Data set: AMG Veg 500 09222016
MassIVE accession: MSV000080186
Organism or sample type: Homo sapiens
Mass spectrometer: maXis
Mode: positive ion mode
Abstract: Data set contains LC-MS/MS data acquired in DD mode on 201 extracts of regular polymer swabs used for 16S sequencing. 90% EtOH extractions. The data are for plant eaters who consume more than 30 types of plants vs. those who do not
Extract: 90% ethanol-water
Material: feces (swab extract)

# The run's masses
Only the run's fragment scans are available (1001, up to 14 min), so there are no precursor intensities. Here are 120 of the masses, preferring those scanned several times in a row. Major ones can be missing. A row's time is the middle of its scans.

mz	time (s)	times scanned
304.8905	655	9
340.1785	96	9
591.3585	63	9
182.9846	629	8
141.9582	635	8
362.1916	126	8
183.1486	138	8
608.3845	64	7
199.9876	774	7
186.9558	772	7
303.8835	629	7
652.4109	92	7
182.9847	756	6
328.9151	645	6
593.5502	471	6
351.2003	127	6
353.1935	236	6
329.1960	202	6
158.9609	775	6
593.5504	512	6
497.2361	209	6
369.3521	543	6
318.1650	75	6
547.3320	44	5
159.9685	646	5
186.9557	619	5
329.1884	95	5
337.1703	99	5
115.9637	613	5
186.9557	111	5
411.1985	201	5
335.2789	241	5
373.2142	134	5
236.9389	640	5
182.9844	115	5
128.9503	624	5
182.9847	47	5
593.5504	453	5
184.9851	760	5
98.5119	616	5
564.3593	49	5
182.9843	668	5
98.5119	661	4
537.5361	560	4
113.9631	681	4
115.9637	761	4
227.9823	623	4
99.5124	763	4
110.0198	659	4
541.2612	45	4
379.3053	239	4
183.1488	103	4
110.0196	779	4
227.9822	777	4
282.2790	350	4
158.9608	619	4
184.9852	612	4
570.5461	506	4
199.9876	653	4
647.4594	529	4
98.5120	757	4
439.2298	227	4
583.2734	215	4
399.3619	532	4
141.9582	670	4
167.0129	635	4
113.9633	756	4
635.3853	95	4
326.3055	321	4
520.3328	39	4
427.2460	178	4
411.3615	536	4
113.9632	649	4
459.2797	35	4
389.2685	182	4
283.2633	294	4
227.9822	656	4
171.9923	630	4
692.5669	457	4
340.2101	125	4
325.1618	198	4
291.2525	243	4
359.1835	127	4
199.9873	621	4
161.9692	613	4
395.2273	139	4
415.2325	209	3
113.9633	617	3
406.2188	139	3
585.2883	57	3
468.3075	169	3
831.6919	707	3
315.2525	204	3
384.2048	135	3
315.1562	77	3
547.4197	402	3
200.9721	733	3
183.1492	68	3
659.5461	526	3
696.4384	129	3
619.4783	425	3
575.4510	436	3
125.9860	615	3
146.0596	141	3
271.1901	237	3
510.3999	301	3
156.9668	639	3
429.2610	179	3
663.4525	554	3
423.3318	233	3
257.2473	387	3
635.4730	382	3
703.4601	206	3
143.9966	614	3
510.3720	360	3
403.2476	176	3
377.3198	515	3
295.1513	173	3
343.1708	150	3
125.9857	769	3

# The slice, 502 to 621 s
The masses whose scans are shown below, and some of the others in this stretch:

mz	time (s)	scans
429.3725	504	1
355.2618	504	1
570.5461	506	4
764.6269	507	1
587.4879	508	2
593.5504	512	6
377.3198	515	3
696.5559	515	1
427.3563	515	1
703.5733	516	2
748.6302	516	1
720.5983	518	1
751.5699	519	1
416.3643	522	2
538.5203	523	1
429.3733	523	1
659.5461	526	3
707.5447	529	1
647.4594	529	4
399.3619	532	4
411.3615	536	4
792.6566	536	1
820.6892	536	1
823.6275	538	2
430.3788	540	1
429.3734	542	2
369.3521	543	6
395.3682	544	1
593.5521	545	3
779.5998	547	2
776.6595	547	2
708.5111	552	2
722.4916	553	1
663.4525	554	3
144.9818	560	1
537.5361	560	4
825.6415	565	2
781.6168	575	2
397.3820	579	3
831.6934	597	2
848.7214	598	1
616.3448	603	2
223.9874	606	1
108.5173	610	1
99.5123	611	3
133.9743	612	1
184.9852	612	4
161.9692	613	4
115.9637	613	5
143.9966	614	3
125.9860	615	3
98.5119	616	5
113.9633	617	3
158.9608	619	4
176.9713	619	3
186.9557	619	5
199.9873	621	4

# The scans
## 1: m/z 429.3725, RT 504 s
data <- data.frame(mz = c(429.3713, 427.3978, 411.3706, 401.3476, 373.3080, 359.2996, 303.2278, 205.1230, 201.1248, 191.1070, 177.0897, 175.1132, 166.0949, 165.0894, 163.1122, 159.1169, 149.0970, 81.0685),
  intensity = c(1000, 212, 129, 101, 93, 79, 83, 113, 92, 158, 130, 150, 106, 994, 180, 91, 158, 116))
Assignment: Composition C29H49O2+; not identified further.

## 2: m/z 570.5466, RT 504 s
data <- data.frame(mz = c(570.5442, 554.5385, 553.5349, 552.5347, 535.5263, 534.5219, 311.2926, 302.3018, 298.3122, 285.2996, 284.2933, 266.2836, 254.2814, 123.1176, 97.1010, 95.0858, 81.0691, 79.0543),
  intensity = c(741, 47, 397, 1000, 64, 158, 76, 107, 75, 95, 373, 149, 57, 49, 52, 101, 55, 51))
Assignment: A weak lead: Cer 35:0;O3, C35H71NO4, [M+H]+.
Peak formulas, by exact mass: m/z 79.0543 C6H7+ | m/z 81.0691 C6H9+ | m/z 95.0858 C7H11+ | m/z 97.1010 C7H13+ | m/z 266.2836 C18H36N+ | m/z 284.2933 C18H38NO+ | m/z 311.2926 C20H39O2+ | m/z 534.5219 C35H68NO2+ (loss of 2 H2O) | m/z 552.5347 C35H70NO3+ (loss of H2O) | m/z 570.5442 precursor

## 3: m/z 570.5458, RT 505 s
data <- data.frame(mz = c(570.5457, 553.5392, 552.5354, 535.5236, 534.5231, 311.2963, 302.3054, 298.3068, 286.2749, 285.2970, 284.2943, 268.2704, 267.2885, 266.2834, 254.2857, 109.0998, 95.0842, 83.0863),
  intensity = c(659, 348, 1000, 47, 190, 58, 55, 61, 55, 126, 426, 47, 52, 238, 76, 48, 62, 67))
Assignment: A weak lead: Cer 35:0;O3, C35H71NO4, [M+H]+.
Peak formulas, by exact mass: m/z 83.0863 C6H11+ | m/z 266.2834 C18H36N+ | m/z 284.2943 C18H38NO+ | m/z 302.3054 C18H40NO2+ | m/z 534.5231 C35H68NO2+ (loss of 2 H2O) | m/z 552.5354 C35H70NO3+ (loss of H2O) | m/z 570.5457 precursor

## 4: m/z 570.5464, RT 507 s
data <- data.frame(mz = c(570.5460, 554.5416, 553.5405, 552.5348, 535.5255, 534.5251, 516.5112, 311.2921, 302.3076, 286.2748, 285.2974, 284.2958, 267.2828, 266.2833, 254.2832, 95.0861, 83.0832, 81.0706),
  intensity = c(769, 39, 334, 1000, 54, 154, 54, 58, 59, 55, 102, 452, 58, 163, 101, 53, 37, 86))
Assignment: A weak lead: Cer 35:0;O3, C35H71NO4, [M+H]+. This scan alone may not settle the call.
Peak formulas, by exact mass: m/z 81.0706 C6H9+ | m/z 95.0861 C7H11+ | m/z 254.2832 C17H36N+ | m/z 266.2833 C18H36N+ | m/z 516.5112 C35H66NO+ (loss of 3 H2O) | m/z 534.5251 C35H68NO2+ (loss of 2 H2O) | m/z 552.5348 C35H70NO3+ (loss of H2O) | m/z 570.5460 precursor

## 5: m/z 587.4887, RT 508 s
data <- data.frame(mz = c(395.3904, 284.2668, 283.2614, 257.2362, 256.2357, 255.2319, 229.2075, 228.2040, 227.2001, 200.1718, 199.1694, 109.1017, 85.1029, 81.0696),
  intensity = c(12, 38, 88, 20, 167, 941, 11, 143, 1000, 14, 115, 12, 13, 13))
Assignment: Ion formula probably C34H67O7+.
Peak formulas, by exact mass: m/z 199.1694 C12H23O2+ | m/z 227.2001 C14H27O2+ | m/z 255.2319 C16H31O2+ | m/z 283.2614 C18H35O2+

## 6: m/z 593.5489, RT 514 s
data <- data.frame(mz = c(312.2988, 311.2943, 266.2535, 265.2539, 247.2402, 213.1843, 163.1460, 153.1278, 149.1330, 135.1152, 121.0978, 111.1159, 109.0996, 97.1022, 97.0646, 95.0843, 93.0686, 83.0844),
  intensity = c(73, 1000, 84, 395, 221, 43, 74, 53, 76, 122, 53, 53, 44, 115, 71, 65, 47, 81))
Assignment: Composition C38H73O4+; not identified further. Likely class: Fatty Acyls. This scan alone may not settle the call.
Peak formulas, by exact mass: m/z 83.0844 C6H11+ | m/z 95.0843 C7H11+ | m/z 97.0646 C6H9O+ | m/z 111.1159 C8H15+ | m/z 149.1330 C11H17+ | m/z 153.1278 C10H17O+ | m/z 213.1843 C13H25O2+ | m/z 311.2943 C20H39O2+

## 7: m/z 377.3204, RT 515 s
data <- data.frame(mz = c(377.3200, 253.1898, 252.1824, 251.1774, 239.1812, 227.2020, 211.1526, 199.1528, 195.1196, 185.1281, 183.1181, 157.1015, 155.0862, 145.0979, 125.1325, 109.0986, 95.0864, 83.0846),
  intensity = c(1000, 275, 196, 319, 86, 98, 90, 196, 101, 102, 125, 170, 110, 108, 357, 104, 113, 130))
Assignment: Ion formula probably C28H41+. This scan alone may not settle the call.

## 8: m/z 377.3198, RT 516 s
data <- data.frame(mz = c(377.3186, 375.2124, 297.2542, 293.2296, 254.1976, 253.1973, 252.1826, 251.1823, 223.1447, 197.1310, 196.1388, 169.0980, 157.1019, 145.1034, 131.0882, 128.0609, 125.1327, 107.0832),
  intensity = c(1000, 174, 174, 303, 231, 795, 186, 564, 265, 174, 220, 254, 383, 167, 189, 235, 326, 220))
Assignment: Composition C28H41+; not identified further. This scan alone may not settle the call. Some main peaks are unassigned, so the spectrum may be mixed.

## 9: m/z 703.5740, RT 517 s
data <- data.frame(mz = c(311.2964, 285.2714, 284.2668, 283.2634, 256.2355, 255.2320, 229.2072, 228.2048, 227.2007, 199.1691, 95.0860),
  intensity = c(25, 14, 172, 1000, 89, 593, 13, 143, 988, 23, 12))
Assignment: Likely CCCCCCCCCCCCCCCC(=O)OCCOCCOCCOCCOCCOCCOC(=O)CCCCCCCCCCC or a close isomer (C40H78O9, [M+H]+).
Peak formulas, by exact mass: m/z 227.2007 C14H27O2+ | m/z 255.2320 C16H31O2+ | m/z 283.2634 C18H35O2+

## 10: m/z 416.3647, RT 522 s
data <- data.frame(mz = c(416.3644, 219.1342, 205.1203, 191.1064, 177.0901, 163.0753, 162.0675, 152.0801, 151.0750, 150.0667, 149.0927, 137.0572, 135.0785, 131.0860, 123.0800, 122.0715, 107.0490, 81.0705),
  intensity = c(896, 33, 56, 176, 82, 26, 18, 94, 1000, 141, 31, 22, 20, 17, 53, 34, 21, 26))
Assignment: Fragments with one fitting formula: 123.0800 C8H11O+. Tentative formulas, best first: C24H51NO2P+, score 0.08. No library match.

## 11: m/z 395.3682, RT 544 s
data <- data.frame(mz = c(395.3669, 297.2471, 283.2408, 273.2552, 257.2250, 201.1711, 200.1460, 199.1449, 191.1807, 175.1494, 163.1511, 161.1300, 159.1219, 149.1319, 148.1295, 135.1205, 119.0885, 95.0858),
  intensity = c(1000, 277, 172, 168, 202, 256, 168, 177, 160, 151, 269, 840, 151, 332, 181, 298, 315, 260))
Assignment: Fragments with one fitting formula: 149.1319 C11H17+, 95.0858 C7H11+. Formula: undetermined. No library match.

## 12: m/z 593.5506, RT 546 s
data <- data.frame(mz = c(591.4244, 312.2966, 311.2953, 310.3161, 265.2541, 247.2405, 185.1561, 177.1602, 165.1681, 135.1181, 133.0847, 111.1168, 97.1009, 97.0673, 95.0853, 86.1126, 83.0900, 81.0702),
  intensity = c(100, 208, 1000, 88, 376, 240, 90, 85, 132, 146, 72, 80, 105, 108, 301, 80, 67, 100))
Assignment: Ion formula probably C38H73O4+. This spectrum alone may not be enough to confirm it.

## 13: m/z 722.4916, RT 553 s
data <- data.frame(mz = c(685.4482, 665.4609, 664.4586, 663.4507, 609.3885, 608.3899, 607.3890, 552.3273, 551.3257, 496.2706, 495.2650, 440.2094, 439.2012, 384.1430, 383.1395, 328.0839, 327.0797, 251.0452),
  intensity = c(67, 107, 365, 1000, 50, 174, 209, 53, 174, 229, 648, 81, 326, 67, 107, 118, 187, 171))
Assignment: Ion formula probably C44H69NO5P+.
Peak formulas, by exact mass: m/z 251.0452 C12H12O4P+ | m/z 328.0839 C18H17O4P+• | m/z 383.1395 C22H24O4P+ | m/z 439.2012 C26H32O4P+ | m/z 495.2650 C30H40O4P+ | m/z 551.3257 C34H48O4P+ (loss of C10H21NO) | m/z 607.3890 C38H56O4P+ (loss of C6H13NO) | m/z 663.4507 C42H64O4P+ (loss of C2H5NO) | m/z 664.4586 C42H65O4P+•

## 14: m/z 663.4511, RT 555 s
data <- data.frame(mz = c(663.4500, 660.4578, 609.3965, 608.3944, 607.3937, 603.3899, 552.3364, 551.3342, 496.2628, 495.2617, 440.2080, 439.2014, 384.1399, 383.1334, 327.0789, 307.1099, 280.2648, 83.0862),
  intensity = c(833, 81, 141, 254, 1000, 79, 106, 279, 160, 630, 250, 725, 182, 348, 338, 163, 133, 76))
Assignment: Likely Tris(2,4-di-tert-butylphenyl)phosphate, CC(C)(C)c1ccc(OP(=O)(Oc2ccc(C(C)(C)C)cc2C(C)(C)C)Oc2ccc(C(C)(C)C)cc2C(C)(C)C)c(C(C)(C)C)c1 (C42H63O4P, [M+H]+).

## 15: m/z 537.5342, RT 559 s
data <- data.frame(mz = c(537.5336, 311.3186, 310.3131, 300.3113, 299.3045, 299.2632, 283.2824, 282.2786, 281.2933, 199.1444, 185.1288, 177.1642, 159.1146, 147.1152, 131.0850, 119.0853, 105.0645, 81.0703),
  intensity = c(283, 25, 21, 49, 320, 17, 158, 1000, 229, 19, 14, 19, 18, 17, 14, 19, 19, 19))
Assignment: Tentatively N-[2-(hexadecanoylamino)ethyl]hexadecanamide, CCCCCCCCCCCCCCCC(=O)NCCNC(=O)CCCCCCCCCCCCCCC or a related isomer (C34H68N2O2, [M+H]+). Likely class: Fatty Acyls.
Peak formulas, by exact mass: m/z 281.2933 C18H37N2+ | m/z 282.2786 C18H36NO+ | m/z 299.3045 C18H39N2O+ | m/z 537.5336 precursor

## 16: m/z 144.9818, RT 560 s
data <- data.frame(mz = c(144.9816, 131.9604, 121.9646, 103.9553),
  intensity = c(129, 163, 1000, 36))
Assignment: Reads as inorganic or metal-containing ion. This scan alone may not settle the call.

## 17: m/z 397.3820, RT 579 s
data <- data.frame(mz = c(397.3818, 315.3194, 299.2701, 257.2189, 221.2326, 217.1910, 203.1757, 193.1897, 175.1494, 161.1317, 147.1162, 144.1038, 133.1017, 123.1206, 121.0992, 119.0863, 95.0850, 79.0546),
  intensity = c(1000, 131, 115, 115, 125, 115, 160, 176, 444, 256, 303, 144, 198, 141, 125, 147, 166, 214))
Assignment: Ion formula probably C29H49+.

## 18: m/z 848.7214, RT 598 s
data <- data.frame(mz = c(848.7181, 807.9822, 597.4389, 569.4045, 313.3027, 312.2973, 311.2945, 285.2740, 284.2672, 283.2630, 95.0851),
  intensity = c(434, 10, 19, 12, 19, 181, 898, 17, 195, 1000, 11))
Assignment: Tentatively CCCCCCCCCCCCCCCCCC(=O)OCCOCCOCCOCCOCCOCCOCCOC(=O)CCCCCCCCCCCCCCC or a related isomer (C48H94O10, [M+NH4]+). Likely class: Glycerolipids.
Chance of each structure for C48H94O10 [M+NH4]+: CCCCCCCCCCCCCCCCCC(=O)OCCOCCOCCOCCOCCOCCOCCOC(=O)CCCCCCCCCCCCCCC (44%) | other (56%)
Peak formulas, by exact mass: m/z 283.2630 C18H35O2+ | m/z 311.2945 C20H39O2+ | m/z 848.7181 precursor

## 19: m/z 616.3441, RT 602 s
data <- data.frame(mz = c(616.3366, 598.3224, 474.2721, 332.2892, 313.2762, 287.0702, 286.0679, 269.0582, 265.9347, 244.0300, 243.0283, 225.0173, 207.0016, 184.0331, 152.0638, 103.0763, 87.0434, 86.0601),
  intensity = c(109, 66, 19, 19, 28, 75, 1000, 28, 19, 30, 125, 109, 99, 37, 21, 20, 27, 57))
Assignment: Ion C27H55NO12P+, likely [M+H]+ of C27H54NO12P; structure open. This scan alone may not settle the call.
Peak formulas, by exact mass: m/z 86.0601 C4H8NO+ | m/z 243.0283 C13H7O5+ | m/z 286.0679 C8H17NO8P+

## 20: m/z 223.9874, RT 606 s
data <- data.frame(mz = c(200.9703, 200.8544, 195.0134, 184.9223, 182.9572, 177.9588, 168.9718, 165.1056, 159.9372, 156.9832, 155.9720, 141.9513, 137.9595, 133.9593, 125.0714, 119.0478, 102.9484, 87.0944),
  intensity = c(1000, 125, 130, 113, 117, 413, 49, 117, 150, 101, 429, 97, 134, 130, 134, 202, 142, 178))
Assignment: Reads as inorganic or metal-containing ion.

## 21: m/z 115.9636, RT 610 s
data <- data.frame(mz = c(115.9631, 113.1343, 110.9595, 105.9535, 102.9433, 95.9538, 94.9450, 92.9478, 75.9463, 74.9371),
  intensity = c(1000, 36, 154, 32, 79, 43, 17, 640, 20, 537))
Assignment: Reads as inorganic or metal-containing ion.

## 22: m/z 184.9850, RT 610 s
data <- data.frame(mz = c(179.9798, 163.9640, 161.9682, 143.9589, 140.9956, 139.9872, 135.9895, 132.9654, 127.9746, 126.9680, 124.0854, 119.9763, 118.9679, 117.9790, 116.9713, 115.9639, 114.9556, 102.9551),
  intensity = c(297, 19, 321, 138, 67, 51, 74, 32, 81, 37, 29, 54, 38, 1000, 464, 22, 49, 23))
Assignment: Reads as inorganic or metal-containing ion.

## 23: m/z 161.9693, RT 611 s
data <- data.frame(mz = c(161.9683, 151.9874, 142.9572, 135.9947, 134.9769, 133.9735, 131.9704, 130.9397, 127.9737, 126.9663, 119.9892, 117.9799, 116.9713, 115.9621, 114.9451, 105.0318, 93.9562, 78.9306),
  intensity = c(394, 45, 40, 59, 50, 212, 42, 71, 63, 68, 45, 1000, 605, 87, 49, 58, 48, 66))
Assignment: Reads as inorganic or metal-containing ion.

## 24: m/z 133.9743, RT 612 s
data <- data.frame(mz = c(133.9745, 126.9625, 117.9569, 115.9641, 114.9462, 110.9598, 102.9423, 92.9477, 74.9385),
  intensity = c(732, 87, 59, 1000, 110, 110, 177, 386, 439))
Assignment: Reads as inorganic or metal-containing ion.

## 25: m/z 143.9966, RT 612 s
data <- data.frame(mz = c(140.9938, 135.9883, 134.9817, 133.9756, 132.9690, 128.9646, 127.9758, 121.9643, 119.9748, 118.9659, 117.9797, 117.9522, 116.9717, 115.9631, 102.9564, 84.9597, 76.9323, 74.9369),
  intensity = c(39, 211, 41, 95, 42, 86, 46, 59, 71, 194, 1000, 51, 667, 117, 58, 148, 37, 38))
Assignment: Reads as inorganic or metal-containing ion.

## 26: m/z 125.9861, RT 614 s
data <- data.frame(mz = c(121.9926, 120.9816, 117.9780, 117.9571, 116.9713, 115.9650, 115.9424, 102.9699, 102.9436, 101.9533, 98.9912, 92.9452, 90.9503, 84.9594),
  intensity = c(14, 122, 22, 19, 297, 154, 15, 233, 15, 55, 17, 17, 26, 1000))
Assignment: Reads as inorganic or metal-containing ion.

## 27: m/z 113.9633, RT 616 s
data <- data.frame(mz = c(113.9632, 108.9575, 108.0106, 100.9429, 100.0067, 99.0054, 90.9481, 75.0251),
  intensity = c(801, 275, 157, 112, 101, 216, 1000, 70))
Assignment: Reads as inorganic or metal-containing ion.

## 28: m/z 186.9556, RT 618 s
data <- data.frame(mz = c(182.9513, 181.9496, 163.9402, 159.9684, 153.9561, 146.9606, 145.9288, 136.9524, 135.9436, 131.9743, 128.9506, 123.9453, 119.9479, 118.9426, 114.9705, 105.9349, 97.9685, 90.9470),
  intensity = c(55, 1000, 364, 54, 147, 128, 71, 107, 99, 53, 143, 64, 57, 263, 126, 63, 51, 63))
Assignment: Reads as inorganic or metal-containing ion.

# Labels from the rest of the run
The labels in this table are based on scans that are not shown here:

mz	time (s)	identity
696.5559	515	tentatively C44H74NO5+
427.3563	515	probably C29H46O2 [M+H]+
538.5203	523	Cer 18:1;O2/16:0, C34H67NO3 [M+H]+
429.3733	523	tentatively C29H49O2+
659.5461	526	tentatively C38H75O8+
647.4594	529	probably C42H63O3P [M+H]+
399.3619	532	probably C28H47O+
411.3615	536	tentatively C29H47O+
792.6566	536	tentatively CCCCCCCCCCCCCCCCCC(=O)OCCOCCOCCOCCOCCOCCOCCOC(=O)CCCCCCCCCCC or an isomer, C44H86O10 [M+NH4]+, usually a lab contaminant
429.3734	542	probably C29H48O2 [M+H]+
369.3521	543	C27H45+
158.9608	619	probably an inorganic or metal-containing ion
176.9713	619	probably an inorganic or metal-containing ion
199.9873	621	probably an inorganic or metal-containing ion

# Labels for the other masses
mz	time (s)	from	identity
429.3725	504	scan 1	probably C29H49O2+
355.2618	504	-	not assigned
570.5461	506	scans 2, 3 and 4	tentatively Cer 35:0;O3, C35H71NO4 [M+H]+
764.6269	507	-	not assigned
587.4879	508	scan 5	tentatively C34H67O7+
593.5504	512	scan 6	probably C38H73O4+
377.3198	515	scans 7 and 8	tentatively C28H41+
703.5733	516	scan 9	likely CCCCCCCCCCCCCCCC(=O)OCCOCCOCCOCCOCCOCCOC(=O)CCCCCCCCCCC or an isomer, C40H78O9 [M+H]+, usually a lab contaminant
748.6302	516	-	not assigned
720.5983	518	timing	probably [M+NH4]+ of the molecule that gives 703.5733 (C40H78O9), usually a lab contaminant
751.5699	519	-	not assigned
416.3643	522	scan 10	not assigned
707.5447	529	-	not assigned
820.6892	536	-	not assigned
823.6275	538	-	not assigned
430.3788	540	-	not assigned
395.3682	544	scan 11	not assigned
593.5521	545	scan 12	tentatively C38H73O4+
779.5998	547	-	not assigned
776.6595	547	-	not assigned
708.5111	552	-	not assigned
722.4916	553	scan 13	tentatively C44H69NO5P+
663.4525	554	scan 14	likely Tris(2,4-di-tert-butylphenyl)phosphate, C42H63O4P [M+H]+, usually a lab contaminant
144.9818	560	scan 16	probably an inorganic or metal-containing ion
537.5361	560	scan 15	tentatively N-[2-(hexadecanoylamino)ethyl]hexadecanamide or an isomer, C34H68N2O2 [M+H]+, usually a lab contaminant
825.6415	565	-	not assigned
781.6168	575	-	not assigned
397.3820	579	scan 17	tentatively C29H49+
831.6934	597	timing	probably [M+H]+ of the molecule that gives 848.7214 (C48H94O10), usually a lab contaminant
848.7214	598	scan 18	tentatively CCCCCCCCCCCCCCCCCC(=O)OCCOCCOCCOCCOCCOCCOCCOC(=O)CCCCCCCCCCCCCCC or an isomer, C48H94O10 [M+NH4]+, usually a lab contaminant
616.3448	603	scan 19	probably C27H54NO12P [M+H]+
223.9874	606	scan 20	probably an inorganic or metal-containing ion
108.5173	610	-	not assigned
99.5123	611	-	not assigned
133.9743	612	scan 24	probably an inorganic or metal-containing ion
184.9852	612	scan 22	probably an inorganic or metal-containing ion
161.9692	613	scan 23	probably an inorganic or metal-containing ion
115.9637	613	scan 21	probably an inorganic or metal-containing ion
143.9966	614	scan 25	probably an inorganic or metal-containing ion
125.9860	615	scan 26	probably an inorganic or metal-containing ion
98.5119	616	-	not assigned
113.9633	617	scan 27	probably an inorganic or metal-containing ion
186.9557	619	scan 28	probably an inorganic or metal-containing ion

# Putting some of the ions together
- At 516 s, 2 masses probably come from one molecule, likely CCCCCCCCCCCCCCCC(=O)OCCOCCOCCOCCOCCOCCOC(=O)CCCCCCCCCCC or an isomer (C40H78O9), usually a lab contaminant: 703.5733 [M+H]+ and 720.5983 [M+NH4]+.
- At 598 s, 2 masses probably come from one molecule, tentatively CCCCCCCCCCCCCCCCCC(=O)OCCOCCOCCOCCOCCOCCOCCOC(=O)CCCCCCCCCCCCCCC or an isomer (C48H94O10), usually a lab contaminant: 848.7214 [M+NH4]+ and 831.6934 [M+H]+.